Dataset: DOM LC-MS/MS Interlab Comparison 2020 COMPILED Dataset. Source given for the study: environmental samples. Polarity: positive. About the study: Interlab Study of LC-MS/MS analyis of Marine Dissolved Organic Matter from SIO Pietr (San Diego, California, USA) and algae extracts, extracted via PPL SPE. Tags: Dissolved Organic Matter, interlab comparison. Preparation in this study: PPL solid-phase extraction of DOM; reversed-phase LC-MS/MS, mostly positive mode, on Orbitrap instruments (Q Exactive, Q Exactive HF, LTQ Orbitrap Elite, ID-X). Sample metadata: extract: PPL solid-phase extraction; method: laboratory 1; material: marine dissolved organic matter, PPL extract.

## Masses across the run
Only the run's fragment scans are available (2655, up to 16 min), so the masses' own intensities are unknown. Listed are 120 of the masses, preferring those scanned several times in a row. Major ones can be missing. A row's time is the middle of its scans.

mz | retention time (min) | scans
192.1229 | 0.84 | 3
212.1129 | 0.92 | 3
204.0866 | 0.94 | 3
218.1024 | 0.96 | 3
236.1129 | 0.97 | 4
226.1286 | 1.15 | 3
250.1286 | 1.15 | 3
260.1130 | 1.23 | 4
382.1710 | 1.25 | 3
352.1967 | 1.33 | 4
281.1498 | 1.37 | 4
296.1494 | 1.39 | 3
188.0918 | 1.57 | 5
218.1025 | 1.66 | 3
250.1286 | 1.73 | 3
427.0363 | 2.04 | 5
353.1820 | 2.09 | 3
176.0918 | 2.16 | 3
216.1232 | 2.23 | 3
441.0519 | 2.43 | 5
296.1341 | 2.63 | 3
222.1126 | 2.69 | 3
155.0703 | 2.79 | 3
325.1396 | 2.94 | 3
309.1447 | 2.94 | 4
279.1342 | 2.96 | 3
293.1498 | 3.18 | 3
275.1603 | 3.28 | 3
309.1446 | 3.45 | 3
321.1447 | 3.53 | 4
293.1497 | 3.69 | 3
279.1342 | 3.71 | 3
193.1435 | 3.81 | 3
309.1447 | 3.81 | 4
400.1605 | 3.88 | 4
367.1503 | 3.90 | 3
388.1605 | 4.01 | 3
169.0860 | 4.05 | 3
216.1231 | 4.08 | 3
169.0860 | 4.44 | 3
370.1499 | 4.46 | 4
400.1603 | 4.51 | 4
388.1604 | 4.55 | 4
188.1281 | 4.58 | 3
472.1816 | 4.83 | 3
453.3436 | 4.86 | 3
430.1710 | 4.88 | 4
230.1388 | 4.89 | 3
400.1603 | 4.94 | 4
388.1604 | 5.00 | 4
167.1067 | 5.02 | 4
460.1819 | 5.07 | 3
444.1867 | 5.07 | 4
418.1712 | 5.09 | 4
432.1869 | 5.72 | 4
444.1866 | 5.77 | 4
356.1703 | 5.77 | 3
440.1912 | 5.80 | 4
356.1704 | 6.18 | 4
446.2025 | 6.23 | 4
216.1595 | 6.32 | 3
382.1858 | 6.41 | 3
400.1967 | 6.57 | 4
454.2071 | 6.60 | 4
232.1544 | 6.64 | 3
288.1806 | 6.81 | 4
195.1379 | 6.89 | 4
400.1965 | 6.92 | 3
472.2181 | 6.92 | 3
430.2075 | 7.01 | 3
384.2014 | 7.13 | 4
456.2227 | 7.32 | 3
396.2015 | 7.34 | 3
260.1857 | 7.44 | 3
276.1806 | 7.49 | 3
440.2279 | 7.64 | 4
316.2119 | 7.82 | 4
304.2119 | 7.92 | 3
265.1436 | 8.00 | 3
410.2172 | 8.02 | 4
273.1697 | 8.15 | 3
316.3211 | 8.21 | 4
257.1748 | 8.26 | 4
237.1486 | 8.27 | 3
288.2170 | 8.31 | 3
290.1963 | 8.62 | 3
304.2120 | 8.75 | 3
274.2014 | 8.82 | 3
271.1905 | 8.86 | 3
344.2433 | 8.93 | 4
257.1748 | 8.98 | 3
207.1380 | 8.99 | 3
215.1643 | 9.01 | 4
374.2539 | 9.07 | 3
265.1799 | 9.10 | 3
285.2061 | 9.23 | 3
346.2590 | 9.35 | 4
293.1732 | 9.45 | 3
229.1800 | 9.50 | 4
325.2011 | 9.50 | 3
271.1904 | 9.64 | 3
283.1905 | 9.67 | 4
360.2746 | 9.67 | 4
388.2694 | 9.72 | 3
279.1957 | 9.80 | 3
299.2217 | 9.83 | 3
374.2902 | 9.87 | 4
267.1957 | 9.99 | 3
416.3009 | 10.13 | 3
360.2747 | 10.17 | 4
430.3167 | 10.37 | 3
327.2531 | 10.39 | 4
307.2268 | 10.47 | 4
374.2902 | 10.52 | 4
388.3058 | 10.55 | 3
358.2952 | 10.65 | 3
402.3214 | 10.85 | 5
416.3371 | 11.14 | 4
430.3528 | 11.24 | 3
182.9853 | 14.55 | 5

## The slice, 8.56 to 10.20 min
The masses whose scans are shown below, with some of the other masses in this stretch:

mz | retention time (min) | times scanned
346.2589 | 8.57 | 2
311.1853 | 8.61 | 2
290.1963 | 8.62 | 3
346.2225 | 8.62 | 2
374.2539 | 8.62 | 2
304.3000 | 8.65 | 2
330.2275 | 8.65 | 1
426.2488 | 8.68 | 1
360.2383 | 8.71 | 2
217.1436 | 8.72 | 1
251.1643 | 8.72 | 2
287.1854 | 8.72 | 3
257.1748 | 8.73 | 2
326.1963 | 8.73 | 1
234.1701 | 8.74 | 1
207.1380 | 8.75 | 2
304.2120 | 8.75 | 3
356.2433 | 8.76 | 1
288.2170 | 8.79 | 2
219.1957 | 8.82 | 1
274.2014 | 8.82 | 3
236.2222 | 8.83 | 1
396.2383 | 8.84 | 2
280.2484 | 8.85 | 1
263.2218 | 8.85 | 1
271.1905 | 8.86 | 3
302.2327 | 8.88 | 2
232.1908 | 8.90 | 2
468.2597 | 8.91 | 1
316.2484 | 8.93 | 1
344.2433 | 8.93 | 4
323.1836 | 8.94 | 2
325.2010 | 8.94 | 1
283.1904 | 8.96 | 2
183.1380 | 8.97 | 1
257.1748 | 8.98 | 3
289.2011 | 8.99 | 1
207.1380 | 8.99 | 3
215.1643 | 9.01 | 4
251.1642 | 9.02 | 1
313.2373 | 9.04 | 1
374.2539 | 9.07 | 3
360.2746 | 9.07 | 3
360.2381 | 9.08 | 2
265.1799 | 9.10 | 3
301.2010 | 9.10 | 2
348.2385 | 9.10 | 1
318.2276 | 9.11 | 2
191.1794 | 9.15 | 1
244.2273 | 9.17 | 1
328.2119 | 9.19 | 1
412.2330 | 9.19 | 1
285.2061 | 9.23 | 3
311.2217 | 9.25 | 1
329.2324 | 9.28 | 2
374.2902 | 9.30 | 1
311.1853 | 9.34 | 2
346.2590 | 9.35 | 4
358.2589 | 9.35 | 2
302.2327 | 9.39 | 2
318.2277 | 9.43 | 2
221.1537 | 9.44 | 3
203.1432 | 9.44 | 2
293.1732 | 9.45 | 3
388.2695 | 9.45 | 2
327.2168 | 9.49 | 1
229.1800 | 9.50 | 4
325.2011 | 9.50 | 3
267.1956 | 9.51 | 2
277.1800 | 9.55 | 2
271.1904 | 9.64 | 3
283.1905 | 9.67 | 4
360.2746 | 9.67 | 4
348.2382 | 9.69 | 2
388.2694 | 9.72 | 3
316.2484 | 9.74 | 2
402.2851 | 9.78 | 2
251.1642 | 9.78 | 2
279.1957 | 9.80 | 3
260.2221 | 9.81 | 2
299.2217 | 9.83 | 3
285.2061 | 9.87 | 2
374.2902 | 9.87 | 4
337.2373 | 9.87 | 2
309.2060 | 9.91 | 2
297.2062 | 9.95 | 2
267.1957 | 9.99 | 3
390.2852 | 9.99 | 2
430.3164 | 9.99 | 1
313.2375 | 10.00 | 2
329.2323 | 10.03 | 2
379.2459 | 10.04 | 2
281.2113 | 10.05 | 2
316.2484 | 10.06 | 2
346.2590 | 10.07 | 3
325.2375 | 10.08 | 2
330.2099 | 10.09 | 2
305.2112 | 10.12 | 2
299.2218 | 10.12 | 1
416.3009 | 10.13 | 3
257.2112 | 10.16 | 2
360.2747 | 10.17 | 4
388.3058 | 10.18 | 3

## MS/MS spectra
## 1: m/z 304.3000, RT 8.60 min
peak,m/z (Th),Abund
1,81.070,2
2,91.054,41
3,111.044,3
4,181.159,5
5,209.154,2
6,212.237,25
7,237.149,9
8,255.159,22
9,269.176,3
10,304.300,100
The ion is C21H38N+. Class: Benzene and substituted derivatives.
Peaks:
m/z 81.070 C6H9+
m/z 91.054 C7H7+
m/z 212.237 C14H30N+ (C7H8 lost)
m/z 304.300 C21H38N+ (precursor)

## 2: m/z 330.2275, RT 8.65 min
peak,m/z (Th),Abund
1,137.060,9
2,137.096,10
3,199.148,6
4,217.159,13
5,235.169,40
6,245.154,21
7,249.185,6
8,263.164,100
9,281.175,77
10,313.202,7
The ion is C17H32NO5+.
Peaks:
m/z 137.060 C8H9O2+
m/z 137.096 C9H13O+
m/z 199.148 C15H19+
m/z 217.159 C15H21O+
m/z 235.169 C15H23O2+
m/z 245.154 C16H21O2+
m/z 249.185 C16H25O2+
m/z 263.164 C16H23O3+
m/z 281.175 C16H25O4+
m/z 313.202 C17H29O5+ (NH3 lost)

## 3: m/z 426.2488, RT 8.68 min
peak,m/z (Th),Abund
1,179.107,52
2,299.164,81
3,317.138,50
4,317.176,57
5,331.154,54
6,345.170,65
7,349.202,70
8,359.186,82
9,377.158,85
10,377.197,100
Ion C22H36NO7+, likely [M+NH4]+ of C22H32O7; structure open.
Peaks:
m/z 179.107 C11H15O2+
m/z 299.164 C19H23O3+
m/z 317.176 C19H25O4+
m/z 331.154 C19H23O5+
m/z 345.170 C20H25O5+
m/z 349.202 C20H29O5+ (C2H7NO2 lost)
m/z 359.186 C21H27O5+
m/z 377.197 C21H29O6+

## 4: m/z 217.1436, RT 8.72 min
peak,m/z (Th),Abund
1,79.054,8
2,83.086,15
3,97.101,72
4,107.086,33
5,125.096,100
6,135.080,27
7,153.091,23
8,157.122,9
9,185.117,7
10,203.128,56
Likely Dimethyl azelate, COC(=O)CCCCCCCC(=O)OC (C11H20O4, [M+H]+). Class: Fatty Acyls.
Peaks:
m/z 79.054 C6H7+
m/z 83.086 C6H11+
m/z 97.101 C7H13+
m/z 107.086 C8H11+
m/z 125.096 C8H13O+ (C3H8O3 lost)
m/z 135.080 C9H11O+
m/z 153.091 C9H13O2+
m/z 157.122 C9H17O2+ (piece *CCCCCCCC(=O)OC)
m/z 185.117 C10H17O3+ (CH4O lost)
m/z 203.128 C10H19O4+ (CH2 lost)
Candidates for C11H20O4 [M+H]+, with the chance of each:
Dimethyl azelate, COC(=O)CCCCCCCC(=O)OC 71%
10-Methoxy-10-oxodecanoic acid, COC(=O)CCCCCCCCC(=O)O 4%
not listed 25%

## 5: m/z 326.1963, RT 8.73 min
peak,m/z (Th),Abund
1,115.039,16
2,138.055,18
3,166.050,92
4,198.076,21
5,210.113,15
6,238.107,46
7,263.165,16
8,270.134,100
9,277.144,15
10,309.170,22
The ion is C17H28NO5+.
Peaks:
m/z 115.039 C5H7O3+
m/z 138.055 C7H8NO2+
m/z 166.050 C8H8NO3+
m/z 198.076 C9H12NO4+
m/z 210.113 C11H16NO3+
m/z 238.107 C12H16NO4+ (C5H12O lost)
m/z 263.165 C16H23O3+ (CH5NO2 lost)
m/z 270.134 C13H20NO5+ (C4H8 lost)
m/z 277.144 C16H21O4+
m/z 309.170 C17H25O5+ (NH3 lost)

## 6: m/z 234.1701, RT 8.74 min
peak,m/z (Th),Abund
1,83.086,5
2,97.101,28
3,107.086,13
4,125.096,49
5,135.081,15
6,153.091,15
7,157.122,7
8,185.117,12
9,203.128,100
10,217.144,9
Elutes with scan 4, and the two masses fit one molecule, C11H20O4, as [M+H]+ there and [M+NH4]+ here. The ion is then C11H24NO4+.
Peaks:
m/z 83.086 C6H11+
m/z 97.101 C7H13+
m/z 107.086 C8H11+
m/z 125.096 C8H13O+
m/z 135.081 C9H11O+
m/z 153.091 C9H13O2+
m/z 157.122 C9H17O2+ (C2H7NO2 lost)
m/z 185.117 C10H17O3+
m/z 203.128 C10H19O4+ (CH5N lost)
m/z 217.144 C11H21O4+ (NH3 lost)

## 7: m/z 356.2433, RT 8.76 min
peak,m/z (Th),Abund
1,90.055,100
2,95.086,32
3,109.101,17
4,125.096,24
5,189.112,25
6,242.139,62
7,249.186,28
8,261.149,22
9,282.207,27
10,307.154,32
Ion formula probably C19H34NO5+.
Peaks:
m/z 90.055 C3H8NO2+
m/z 95.086 C7H11+
m/z 109.101 C8H13+
m/z 125.096 C8H13O+
m/z 189.112 C9H17O4+
m/z 242.139 C12H20NO4+
m/z 249.186 C16H25O2+
m/z 261.149 C16H21O3+
m/z 282.207 C16H28NO3+ (C3H6O2 lost)

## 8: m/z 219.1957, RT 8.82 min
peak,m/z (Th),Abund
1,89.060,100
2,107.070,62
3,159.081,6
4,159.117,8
Ion C12H27O3+, likely [M+H]+ of C12H26O3; structure open.
Peaks:
m/z 107.070 C4H11O3+

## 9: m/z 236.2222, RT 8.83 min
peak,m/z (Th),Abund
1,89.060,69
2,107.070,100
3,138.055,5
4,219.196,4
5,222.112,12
Appears at about the same time as scan 8, and the two masses fit one molecule, C12H26O3, as [M+H]+ there and [M+NH4]+ here. So this ion is probably C12H30NO3+.
Peaks:
m/z 107.070 C4H11O3+
m/z 219.196 C12H27O3+ (NH3 lost)
Candidates for C12H26O3 [M+NH4]+, with the chance of each:
2-(2-octoxyethoxy)ethanol, CCCCCCCCOCCOCCO 42%
1-methoxy-3-octoxypropan-2-ol, CCCCCCCCOCC(O)COC 4%
not listed 54%

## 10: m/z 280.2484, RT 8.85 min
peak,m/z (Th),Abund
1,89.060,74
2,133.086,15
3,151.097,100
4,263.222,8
Ion C14H34NO4+, likely [M+NH4]+ of C14H30O4; structure open. Class: Organooxygen compounds.
Peaks:
m/z 151.097 C6H15O4+
m/z 263.222 C14H31O4+ (NH3 lost)
Candidates for C14H30O4 [M+NH4]+, with the chance of each:
2-[2-(2-octoxyethoxy)ethoxy]ethanol, CCCCCCCCOCCOCCOCCO 43%
not listed 57%

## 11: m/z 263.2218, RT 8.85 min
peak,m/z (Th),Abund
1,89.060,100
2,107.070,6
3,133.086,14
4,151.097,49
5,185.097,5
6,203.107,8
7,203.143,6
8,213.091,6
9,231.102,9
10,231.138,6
Comes out with scan 10, and the two masses fit one molecule, C14H30O4, as [M+NH4]+ there and [M+H]+ here. Tentatively 2-[2-(2-octoxyethoxy)ethoxy]ethanol, CCCCCCCCOCCOCCOCCO or a related isomer (C14H30O4, [M+H]+). Class: Organooxygen compounds.
Peaks:
m/z 107.070 C4H11O3+
m/z 151.097 C6H15O4+
Candidates for C14H30O4 [M+H]+, with the chance of each:
2-[2-(2-octoxyethoxy)ethoxy]ethanol, CCCCCCCCOCCOCCOCCO 20%
not listed 80%

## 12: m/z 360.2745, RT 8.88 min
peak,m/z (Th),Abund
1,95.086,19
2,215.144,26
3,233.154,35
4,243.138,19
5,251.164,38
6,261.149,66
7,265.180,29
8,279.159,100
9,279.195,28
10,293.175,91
Ion C19H38NO5+, likely [M+NH4]+ of C19H34O5; structure open. Much of the strong signal is not assigned to this ion.

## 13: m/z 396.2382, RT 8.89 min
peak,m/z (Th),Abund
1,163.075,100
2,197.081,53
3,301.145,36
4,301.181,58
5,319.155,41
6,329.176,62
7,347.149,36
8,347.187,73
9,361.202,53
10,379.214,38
Ion C21H34NO6+, likely [M+NH4]+ of C21H30O6; structure open.
Peaks:
m/z 163.075 C10H11O2+
m/z 197.081 C10H13O4+
m/z 301.145 C18H21O4+
m/z 347.187 C20H27O5+
m/z 361.202 C21H29O5+ (H2O + NH3 lost)

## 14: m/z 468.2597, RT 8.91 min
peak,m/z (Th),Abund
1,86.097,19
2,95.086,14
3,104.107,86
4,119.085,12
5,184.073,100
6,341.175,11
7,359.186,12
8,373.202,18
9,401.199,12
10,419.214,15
Ranked ion formulas (unconfirmed): C24H38NO8+ 0.54. If C24H38NO8+: fragments: 373.202 C22H29O5+, 359.186 C21H27O5+, 341.175 C21H25O4+, 119.085 C9H11+, 95.086 C7H11+. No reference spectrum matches.

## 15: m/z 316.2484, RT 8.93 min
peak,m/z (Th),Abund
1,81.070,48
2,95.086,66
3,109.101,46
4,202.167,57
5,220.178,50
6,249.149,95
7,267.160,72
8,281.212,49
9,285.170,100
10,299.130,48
Ion formula probably C17H34NO4+.

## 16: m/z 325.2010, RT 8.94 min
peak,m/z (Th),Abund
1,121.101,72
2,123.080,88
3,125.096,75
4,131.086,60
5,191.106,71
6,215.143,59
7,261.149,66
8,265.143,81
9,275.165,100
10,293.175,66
The ion is C18H29O5+.
Peaks:
m/z 121.101 C9H13+
m/z 123.080 C8H11O+
m/z 125.096 C8H13O+
m/z 131.086 C10H11+
m/z 191.106 C12H15O2+
m/z 215.143 C15H19O+
m/z 261.149 C16H21O3+
m/z 265.143 C15H21O4+ (C3H8O lost)
m/z 275.165 C17H23O3+
m/z 293.175 C17H25O4+ (CH4O lost)

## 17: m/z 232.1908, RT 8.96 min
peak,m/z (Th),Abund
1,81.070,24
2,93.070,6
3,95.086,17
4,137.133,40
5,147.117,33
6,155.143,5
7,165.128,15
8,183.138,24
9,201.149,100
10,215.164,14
The ion is C12H26NO3+. Class: Fatty Acyls.
Peaks:
m/z 81.070 C6H9+
m/z 93.070 C7H9+
m/z 95.086 C7H11+
m/z 137.133 C10H17+
m/z 147.117 C11H15+
m/z 155.143 C10H19O+ (C2H7NO2 lost)
m/z 165.128 C11H17O+
m/z 183.138 C11H19O2+
m/z 201.149 C11H21O3+ (CH5N lost)
m/z 215.164 C12H23O3+ (NH3 lost)

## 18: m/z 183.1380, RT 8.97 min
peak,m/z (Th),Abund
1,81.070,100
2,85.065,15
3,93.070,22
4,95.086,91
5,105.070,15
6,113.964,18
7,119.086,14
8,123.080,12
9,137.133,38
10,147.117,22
The ion is C11H19O2+.
Peaks:
m/z 81.070 C6H9+
m/z 85.065 C5H9O+ (C6H10O lost)
m/z 93.070 C7H9+ (C4H10O2 lost)
m/z 95.086 C7H11+ (C4H8O2 lost)
m/z 105.070 C8H9+
m/z 119.086 C9H11+
m/z 123.080 C8H11O+ (C3H8O lost)
m/z 137.133 C10H17+ (CH2O2 lost)
m/z 147.117 C11H15+ (2 H2O lost)

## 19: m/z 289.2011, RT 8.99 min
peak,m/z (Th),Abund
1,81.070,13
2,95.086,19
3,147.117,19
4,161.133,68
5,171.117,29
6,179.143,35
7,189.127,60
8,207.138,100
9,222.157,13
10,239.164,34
Ion C15H29O5+, likely [M+H]+ of C15H28O5; structure open.
Peaks:
m/z 81.070 C6H9+
m/z 95.086 C7H11+
m/z 147.117 C11H15+
m/z 161.133 C12H17+
m/z 171.117 C13H15+
m/z 179.143 C12H19O+
m/z 189.127 C13H17O+
m/z 207.138 C13H19O2+
m/z 239.164 C14H23O3+

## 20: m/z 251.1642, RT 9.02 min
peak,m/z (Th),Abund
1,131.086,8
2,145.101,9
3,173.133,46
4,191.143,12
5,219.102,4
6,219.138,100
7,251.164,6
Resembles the [M+H]+ spectrum of Methyl jasmonate (CCC=CCC1C(=O)CCC1CC(=O)OC, m/z 225.1485); the precursor differs by +C2H2. So [M+H]+ of C15H22O3. The scaffold is a hypothesis.
Peaks:
m/z 131.086 C10H11+
m/z 145.101 C11H13+
m/z 173.133 C13H17+ (C2H6O3 lost)
m/z 191.143 C13H19O+ (C2H4O2 lost)
m/z 219.138 C14H19O2+ (CH4O lost)
m/z 251.164 C15H23O3+ (precursor)

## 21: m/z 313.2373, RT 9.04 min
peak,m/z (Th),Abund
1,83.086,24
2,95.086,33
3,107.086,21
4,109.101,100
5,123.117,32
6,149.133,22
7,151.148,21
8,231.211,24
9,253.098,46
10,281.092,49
The ion is C18H33O4+.
Peaks:
m/z 83.086 C6H11+
m/z 95.086 C7H11+
m/z 107.086 C8H11+
m/z 109.101 C8H13+
m/z 123.117 C9H15+
m/z 149.133 C11H17+
m/z 151.148 C11H19+
m/z 231.211 C17H27+

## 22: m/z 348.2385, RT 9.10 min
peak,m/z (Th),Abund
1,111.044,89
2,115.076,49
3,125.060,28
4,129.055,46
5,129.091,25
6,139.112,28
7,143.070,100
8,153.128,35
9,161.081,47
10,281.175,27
Ion C17H34NO6+, likely [M+NH4]+ of C17H30O6; structure open. Class: Fatty Acyls.
Peaks:
m/z 111.044 C6H7O2+
m/z 115.076 C6H11O2+
m/z 125.060 C7H9O2+
m/z 129.055 C6H9O3+
m/z 129.091 C7H13O2+
m/z 139.112 C9H15O+
m/z 143.070 C7H11O3+
m/z 153.128 C10H17O+
m/z 161.081 C7H13O4+
m/z 281.175 C16H25O4+

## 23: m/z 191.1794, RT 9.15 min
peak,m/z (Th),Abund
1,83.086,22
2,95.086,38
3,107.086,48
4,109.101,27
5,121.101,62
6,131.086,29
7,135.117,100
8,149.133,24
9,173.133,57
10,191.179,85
The ion is C14H23+.
Peaks:
m/z 83.086 C6H11+
m/z 95.086 C7H11+ (C7H12 lost)
m/z 107.086 C8H11+ (C6H12 lost)
m/z 109.101 C8H13+ (C6H10 lost)
m/z 121.101 C9H13+ (C5H10 lost)
m/z 135.117 C10H15+ (C4H8 lost)
m/z 149.133 C11H17+ (C3H6 lost)
m/z 191.179 C14H23+ (precursor)

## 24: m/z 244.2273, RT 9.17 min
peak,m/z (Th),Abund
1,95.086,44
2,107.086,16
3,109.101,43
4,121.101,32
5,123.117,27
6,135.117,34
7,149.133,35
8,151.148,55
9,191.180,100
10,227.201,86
The ion is C14H30NO2+.
Peaks:
m/z 95.086 C7H11+
m/z 107.086 C8H11+
m/z 109.101 C8H13+
m/z 121.101 C9H13+
m/z 123.117 C9H15+
m/z 149.133 C11H17+
m/z 151.148 C11H19+
m/z 191.180 C14H23+ (2 H2O + NH3 lost)
m/z 227.201 C14H27O2+ (NH3 lost)

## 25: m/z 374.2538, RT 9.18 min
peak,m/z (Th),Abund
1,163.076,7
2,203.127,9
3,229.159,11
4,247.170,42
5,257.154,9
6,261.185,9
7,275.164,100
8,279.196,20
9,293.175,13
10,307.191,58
Tentatively dimethyl 6,12-dioxoheptadecanedioate, COC(=O)CCCCC(=O)CCCCCC(=O)CCCCC(=O)OC or a related isomer (C19H32O6, [M+NH4]+). Class: Fatty Acyls.
Peaks:
m/z 163.076 C10H11O2+
m/z 203.127 C10H19O4+
m/z 229.159 C16H21O+
m/z 247.170 C16H23O2+
m/z 257.154 C17H21O2+
m/z 261.185 C17H25O2+
m/z 275.164 C17H23O3+
m/z 279.196 C17H27O3+
m/z 293.175 C17H25O4+
m/z 307.191 C18H27O4+

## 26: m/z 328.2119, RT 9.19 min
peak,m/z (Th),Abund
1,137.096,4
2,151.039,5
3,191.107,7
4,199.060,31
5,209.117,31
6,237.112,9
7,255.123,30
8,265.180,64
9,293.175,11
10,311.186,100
Ion C17H30NO5+, likely [M+NH4]+ of C17H26O5; structure open.
Peaks:
m/z 137.096 C9H13O+
m/z 151.039 C8H7O3+
m/z 199.060 C9H11O5+
m/z 209.117 C12H17O3+
m/z 255.123 C13H19O5+ (C4H11N lost)
m/z 265.180 C16H25O3+ (CH5NO2 lost)
m/z 293.175 C17H25O4+ (H2O + NH3 lost)
m/z 311.186 C17H27O5+ (NH3 lost)

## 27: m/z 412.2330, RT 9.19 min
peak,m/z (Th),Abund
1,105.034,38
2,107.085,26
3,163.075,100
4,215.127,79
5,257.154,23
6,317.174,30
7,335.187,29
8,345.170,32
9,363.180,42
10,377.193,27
Ion formula probably C21H34NO7+.
Peaks:
m/z 105.034 C7H5O+
m/z 107.085 C8H11+
m/z 163.075 C10H11O2+
m/z 215.127 C11H19O4+
m/z 317.174 C19H25O4+
m/z 345.170 C20H25O5+
m/z 363.180 C20H27O6+

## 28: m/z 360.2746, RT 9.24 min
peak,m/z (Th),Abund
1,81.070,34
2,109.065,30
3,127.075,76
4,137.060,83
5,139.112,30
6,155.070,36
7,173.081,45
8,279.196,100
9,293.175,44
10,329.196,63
Ion formula probably C19H38NO5+.
Peaks:
m/z 81.070 C6H9+
m/z 109.065 C7H9O+
m/z 127.075 C7H11O2+
m/z 137.060 C8H9O2+
m/z 139.112 C9H15O+
m/z 155.070 C8H11O3+
m/z 173.081 C8H13O4+
m/z 279.196 C17H27O3+

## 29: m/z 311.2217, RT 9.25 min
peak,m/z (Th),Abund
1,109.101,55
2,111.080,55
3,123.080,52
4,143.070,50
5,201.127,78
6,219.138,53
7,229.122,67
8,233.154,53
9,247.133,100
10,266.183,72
Ion formula probably C18H31O4+.
Peaks:
m/z 109.101 C8H13+
m/z 111.080 C7H11O+
m/z 123.080 C8H11O+
m/z 143.070 C7H11O3+
m/z 233.154 C15H21O2+

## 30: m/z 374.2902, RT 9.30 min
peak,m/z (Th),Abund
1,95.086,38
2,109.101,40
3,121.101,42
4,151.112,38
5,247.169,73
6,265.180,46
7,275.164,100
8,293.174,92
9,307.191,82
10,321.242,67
Ion C20H40NO5+, likely [M+NH4]+ of C20H36O5; structure open.
Peaks:
m/z 95.086 C7H11+
m/z 109.101 C8H13+
m/z 121.101 C9H13+
m/z 151.112 C10H15O+
m/z 321.242 C20H33O3+ (2 H2O + NH3 lost)

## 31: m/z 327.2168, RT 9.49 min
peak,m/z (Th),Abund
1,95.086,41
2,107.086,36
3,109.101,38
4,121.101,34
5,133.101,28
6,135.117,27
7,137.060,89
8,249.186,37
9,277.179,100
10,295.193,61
Ion C18H31O5+, likely [M+H]+ of C18H30O5; structure open.
Peaks:
m/z 95.086 C7H11+
m/z 107.086 C8H11+
m/z 109.101 C8H13+
m/z 121.101 C9H13+
m/z 133.101 C10H13+
m/z 135.117 C10H15+
m/z 137.060 C8H9O2+
m/z 277.179 C17H25O3+

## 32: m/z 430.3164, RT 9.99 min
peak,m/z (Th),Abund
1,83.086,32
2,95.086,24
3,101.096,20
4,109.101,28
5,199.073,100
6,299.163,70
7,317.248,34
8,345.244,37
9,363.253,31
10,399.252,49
By mass alone: 109.101 C8H13+, 101.096 C6H13O+, 95.086 C7H11+, 83.086 C6H11+. No confident formula. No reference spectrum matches.

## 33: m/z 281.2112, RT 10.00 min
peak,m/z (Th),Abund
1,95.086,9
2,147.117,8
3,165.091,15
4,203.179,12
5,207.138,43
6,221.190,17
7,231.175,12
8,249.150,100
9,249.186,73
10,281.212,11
The ion is C17H29O3+.
Peaks:
m/z 95.086 C7H11+
m/z 147.117 C11H15+
m/z 165.091 C10H13O2+
m/z 203.179 C15H23+ (C2H6O3 lost)
m/z 207.138 C13H19O2+ (C4H10O lost)
m/z 221.190 C15H25O+ (C2H4O2 lost)
m/z 231.175 C16H23O+
m/z 249.186 C16H25O2+ (CH4O lost)
m/z 281.212 C17H29O3+ (precursor)

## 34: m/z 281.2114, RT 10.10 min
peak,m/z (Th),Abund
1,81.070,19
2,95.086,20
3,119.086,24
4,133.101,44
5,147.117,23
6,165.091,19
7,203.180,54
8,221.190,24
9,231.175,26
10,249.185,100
The ion is C17H29O3+.
Peaks:
m/z 81.070 C6H9+
m/z 95.086 C7H11+
m/z 119.086 C9H11+
m/z 133.101 C10H13+
m/z 147.117 C11H15+
m/z 165.091 C10H13O2+
m/z 203.180 C15H23+ (C2H6O3 lost)
m/z 221.190 C15H25O+ (C2H4O2 lost)
m/z 231.175 C16H23O+
m/z 249.185 C16H25O2+ (CH4O lost)

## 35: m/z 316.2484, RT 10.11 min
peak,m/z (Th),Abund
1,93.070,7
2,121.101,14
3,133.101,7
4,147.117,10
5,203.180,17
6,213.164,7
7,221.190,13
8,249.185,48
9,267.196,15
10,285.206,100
The ion is C17H34NO4+.
Peaks:
m/z 93.070 C7H9+
m/z 121.101 C9H13+
m/z 133.101 C10H13+
m/z 147.117 C11H15+
m/z 203.180 C15H23+
m/z 213.164 C16H21+
m/z 221.190 C15H25O+
m/z 249.185 C16H25O2+
m/z 267.196 C16H27O3+
m/z 285.206 C16H29O4+ (CH5N lost)

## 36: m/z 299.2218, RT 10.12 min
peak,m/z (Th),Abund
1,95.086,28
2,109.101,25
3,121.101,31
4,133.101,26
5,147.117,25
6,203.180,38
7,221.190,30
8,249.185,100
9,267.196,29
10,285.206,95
A weak lead: FA 16:2;O2 methyl ester, C17H30O4, [M+H]+.
Peaks:
m/z 95.086 C7H11+
m/z 109.101 C8H13+
m/z 121.101 C9H13+
m/z 133.101 C10H13+
m/z 147.117 C11H15+
m/z 203.180 C15H23+
m/z 221.190 C15H25O+ (C2H6O3 lost)
m/z 249.185 C16H25O2+
m/z 267.196 C16H27O3+ (CH4O lost)
m/z 285.206 C16H29O4+ (CH2 lost)

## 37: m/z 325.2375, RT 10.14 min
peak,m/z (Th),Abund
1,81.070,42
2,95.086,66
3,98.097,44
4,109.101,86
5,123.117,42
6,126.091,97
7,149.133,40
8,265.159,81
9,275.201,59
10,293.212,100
The ion is C19H33O4+.
Peaks:
m/z 81.070 C6H9+
m/z 95.086 C7H11+
m/z 109.101 C8H13+
m/z 123.117 C9H15+
m/z 149.133 C11H17+
m/z 275.201 C18H27O2+
m/z 293.212 C18H29O3+ (CH4O lost)

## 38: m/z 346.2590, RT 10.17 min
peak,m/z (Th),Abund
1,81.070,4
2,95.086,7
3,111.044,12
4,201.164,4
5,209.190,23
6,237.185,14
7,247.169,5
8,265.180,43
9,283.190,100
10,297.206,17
Ion C18H36NO5+, likely [M+NH4]+ of C18H32O5; structure open.
Peaks:
m/z 81.070 C6H9+
m/z 95.086 C7H11+
m/z 111.044 C6H7O2+
m/z 201.164 C15H21+
m/z 209.190 C14H25O+
m/z 237.185 C15H25O2+
m/z 247.169 C16H23O2+
m/z 265.180 C16H25O3+
m/z 283.190 C16H27O4+
m/z 297.206 C17H29O4+

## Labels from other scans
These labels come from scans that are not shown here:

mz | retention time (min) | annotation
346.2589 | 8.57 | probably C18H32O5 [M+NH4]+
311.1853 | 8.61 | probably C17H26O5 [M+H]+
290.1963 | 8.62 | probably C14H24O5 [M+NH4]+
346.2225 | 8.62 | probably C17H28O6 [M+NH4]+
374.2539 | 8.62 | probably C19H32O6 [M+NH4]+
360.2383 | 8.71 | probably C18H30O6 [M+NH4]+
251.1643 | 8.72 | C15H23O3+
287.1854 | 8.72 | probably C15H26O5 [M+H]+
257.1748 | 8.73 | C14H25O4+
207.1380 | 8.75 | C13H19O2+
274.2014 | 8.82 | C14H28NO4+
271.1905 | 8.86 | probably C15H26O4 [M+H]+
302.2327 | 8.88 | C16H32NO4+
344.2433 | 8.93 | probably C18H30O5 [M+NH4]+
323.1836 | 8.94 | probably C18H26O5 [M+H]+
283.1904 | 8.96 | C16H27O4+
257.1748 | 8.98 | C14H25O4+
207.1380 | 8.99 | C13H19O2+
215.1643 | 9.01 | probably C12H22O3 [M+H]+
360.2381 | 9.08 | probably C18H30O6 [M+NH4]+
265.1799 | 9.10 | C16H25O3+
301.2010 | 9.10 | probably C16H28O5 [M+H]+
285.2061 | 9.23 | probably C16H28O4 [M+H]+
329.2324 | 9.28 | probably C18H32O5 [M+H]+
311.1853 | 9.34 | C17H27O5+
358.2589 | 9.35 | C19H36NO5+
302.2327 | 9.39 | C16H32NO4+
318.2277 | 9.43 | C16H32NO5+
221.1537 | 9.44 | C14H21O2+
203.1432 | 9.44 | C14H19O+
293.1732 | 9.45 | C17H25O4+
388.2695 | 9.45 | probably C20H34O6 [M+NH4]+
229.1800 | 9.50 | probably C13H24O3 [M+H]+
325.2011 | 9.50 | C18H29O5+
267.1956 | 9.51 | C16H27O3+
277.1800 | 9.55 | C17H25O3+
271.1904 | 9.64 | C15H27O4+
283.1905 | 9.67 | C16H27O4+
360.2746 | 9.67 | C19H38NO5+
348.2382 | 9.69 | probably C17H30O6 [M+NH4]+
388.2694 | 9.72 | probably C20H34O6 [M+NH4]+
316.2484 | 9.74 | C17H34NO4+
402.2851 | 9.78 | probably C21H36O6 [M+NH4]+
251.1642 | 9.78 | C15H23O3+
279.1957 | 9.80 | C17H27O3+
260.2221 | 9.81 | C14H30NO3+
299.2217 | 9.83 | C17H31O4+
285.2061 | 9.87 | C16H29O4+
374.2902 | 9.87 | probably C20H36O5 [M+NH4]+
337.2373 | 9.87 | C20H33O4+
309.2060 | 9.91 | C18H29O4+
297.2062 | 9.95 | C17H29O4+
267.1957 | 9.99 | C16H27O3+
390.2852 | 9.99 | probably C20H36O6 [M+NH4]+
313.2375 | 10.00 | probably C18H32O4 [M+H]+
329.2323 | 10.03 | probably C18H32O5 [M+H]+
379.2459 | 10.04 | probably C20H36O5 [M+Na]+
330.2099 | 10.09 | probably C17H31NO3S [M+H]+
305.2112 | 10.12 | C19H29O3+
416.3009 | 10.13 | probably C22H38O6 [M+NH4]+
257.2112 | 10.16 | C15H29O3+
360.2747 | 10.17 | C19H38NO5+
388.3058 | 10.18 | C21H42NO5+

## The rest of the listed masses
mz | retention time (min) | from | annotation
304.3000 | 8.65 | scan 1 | C21H38N+
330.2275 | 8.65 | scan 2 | C17H32NO5+
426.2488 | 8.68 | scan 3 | probably C22H32O7 [M+NH4]+
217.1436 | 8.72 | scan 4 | likely Dimethyl azelate, C11H20O4 [M+H]+
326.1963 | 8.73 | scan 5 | C17H28NO5+
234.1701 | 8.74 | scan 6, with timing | probably [M+NH4]+ of the molecule that gives 217.1436 (likely Dimethyl azelate)
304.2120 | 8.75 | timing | probably [M+NH4]+ of the molecule that gives 287.1854 (C15H26O5)
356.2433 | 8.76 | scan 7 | tentatively C19H34NO5+
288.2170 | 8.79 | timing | probably [M+NH4]+ of the molecule that gives 271.1905 (C15H26O4)
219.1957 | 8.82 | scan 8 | probably C12H26O3 [M+H]+
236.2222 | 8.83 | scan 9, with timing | probably [M+NH4]+ of the molecule that gives 219.1957 (C12H26O3)
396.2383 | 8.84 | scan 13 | probably C21H30O6 [M+NH4]+
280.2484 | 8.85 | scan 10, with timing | probably [M+NH4]+ of the molecule that gives 263.2218 (tentatively 2-[2-(2-octoxyethoxy)ethoxy]ethanol or an isomer), usually a lab contaminant
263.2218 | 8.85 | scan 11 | tentatively 2-[2-(2-octoxyethoxy)ethoxy]ethanol or an isomer, C14H30O4 [M+H]+, usually a lab contaminant
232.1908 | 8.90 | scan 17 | C12H26NO3+
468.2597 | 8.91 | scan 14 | not assigned
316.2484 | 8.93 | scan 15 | tentatively C17H34NO4+
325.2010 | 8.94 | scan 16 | C18H29O5+
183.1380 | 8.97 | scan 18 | C11H19O2+
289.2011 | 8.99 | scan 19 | probably C15H28O5 [M+H]+
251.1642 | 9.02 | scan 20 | probably C15H22O3 [M+H]+
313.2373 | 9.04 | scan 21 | C18H33O4+
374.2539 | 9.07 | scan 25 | tentatively dimethyl 6,12-dioxoheptadecanedioate or an isomer, C19H32O6 [M+NH4]+
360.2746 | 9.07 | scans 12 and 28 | probably C19H34O5 [M+NH4]+ (the spectrum may be mixed)
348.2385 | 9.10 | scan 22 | probably C17H30O6 [M+NH4]+
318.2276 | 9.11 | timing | probably [M+NH4]+ of the molecule that gives 301.2010 (C16H28O5)
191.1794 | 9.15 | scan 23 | C14H23+
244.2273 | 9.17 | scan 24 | C14H30NO2+
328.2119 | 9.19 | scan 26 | probably C17H26O5 [M+NH4]+
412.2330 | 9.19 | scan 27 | tentatively C21H34NO7+
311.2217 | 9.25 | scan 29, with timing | probably [M+H-H2O]+ of the molecule that gives 329.2324 (C18H32O5)
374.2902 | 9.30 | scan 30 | probably C20H36O5 [M+NH4]+
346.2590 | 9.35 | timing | probably [M+NH4]+ of the molecule that gives 329.2324 (C18H32O5)
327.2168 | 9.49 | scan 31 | probably C18H30O5 [M+H]+
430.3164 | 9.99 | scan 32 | not assigned
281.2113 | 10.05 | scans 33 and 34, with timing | probably [M+H-H2O]+ of the molecule that gives 299.2218 (tentatively FA 16:2;O2 methyl ester)
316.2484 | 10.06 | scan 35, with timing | probably [M+NH4]+ of the molecule that gives 299.2218 (tentatively FA 16:2;O2 methyl ester)
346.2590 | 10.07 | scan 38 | probably C18H32O5 [M+NH4]+
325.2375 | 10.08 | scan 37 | C19H33O4+
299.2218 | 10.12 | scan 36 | tentatively FA 16:2;O2 methyl ester, C17H30O4 [M+H]+

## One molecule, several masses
- At 8.72 min, 2 masses probably come from one molecule, likely Dimethyl azelate (C11H20O4): 217.1436 [M+H]+ and 234.1701 [M+NH4]+.
- At 8.72 min, 2 masses probably come from one molecule, C15H26O5: 287.1854 [M+H]+ and 304.2120 [M+NH4]+.
- At 8.82 min, 2 masses probably come from one molecule, C12H26O3: 219.1957 [M+H]+ and 236.2222 [M+NH4]+.
- At 8.85 min, 2 masses probably come from one molecule, tentatively 2-[2-(2-octoxyethoxy)ethoxy]ethanol or an isomer (C14H30O4), usually a lab contaminant: 263.2218 [M+H]+ and 280.2484 [M+NH4]+.
- At 8.86 min, 2 masses probably come from one molecule, C15H26O4: 271.1905 [M+H]+ and 288.2170 [M+NH4]+.
- At 9.10 min, 2 masses probably come from one molecule, C16H28O5: 301.2010 [M+H]+ and 318.2276 [M+NH4]+.
- At 9.28 min, 3 masses probably come from one molecule, C18H32O5: 329.2324 [M+H]+, 346.2590 [M+NH4]+ and 311.2217 [M+H-H2O]+.
- At 10.12 min, 3 masses probably come from one molecule, tentatively FA 16:2;O2 methyl ester (C17H30O4): 299.2218 [M+H]+, 316.2484 [M+NH4]+ and 281.2113 [M+H-H2O]+.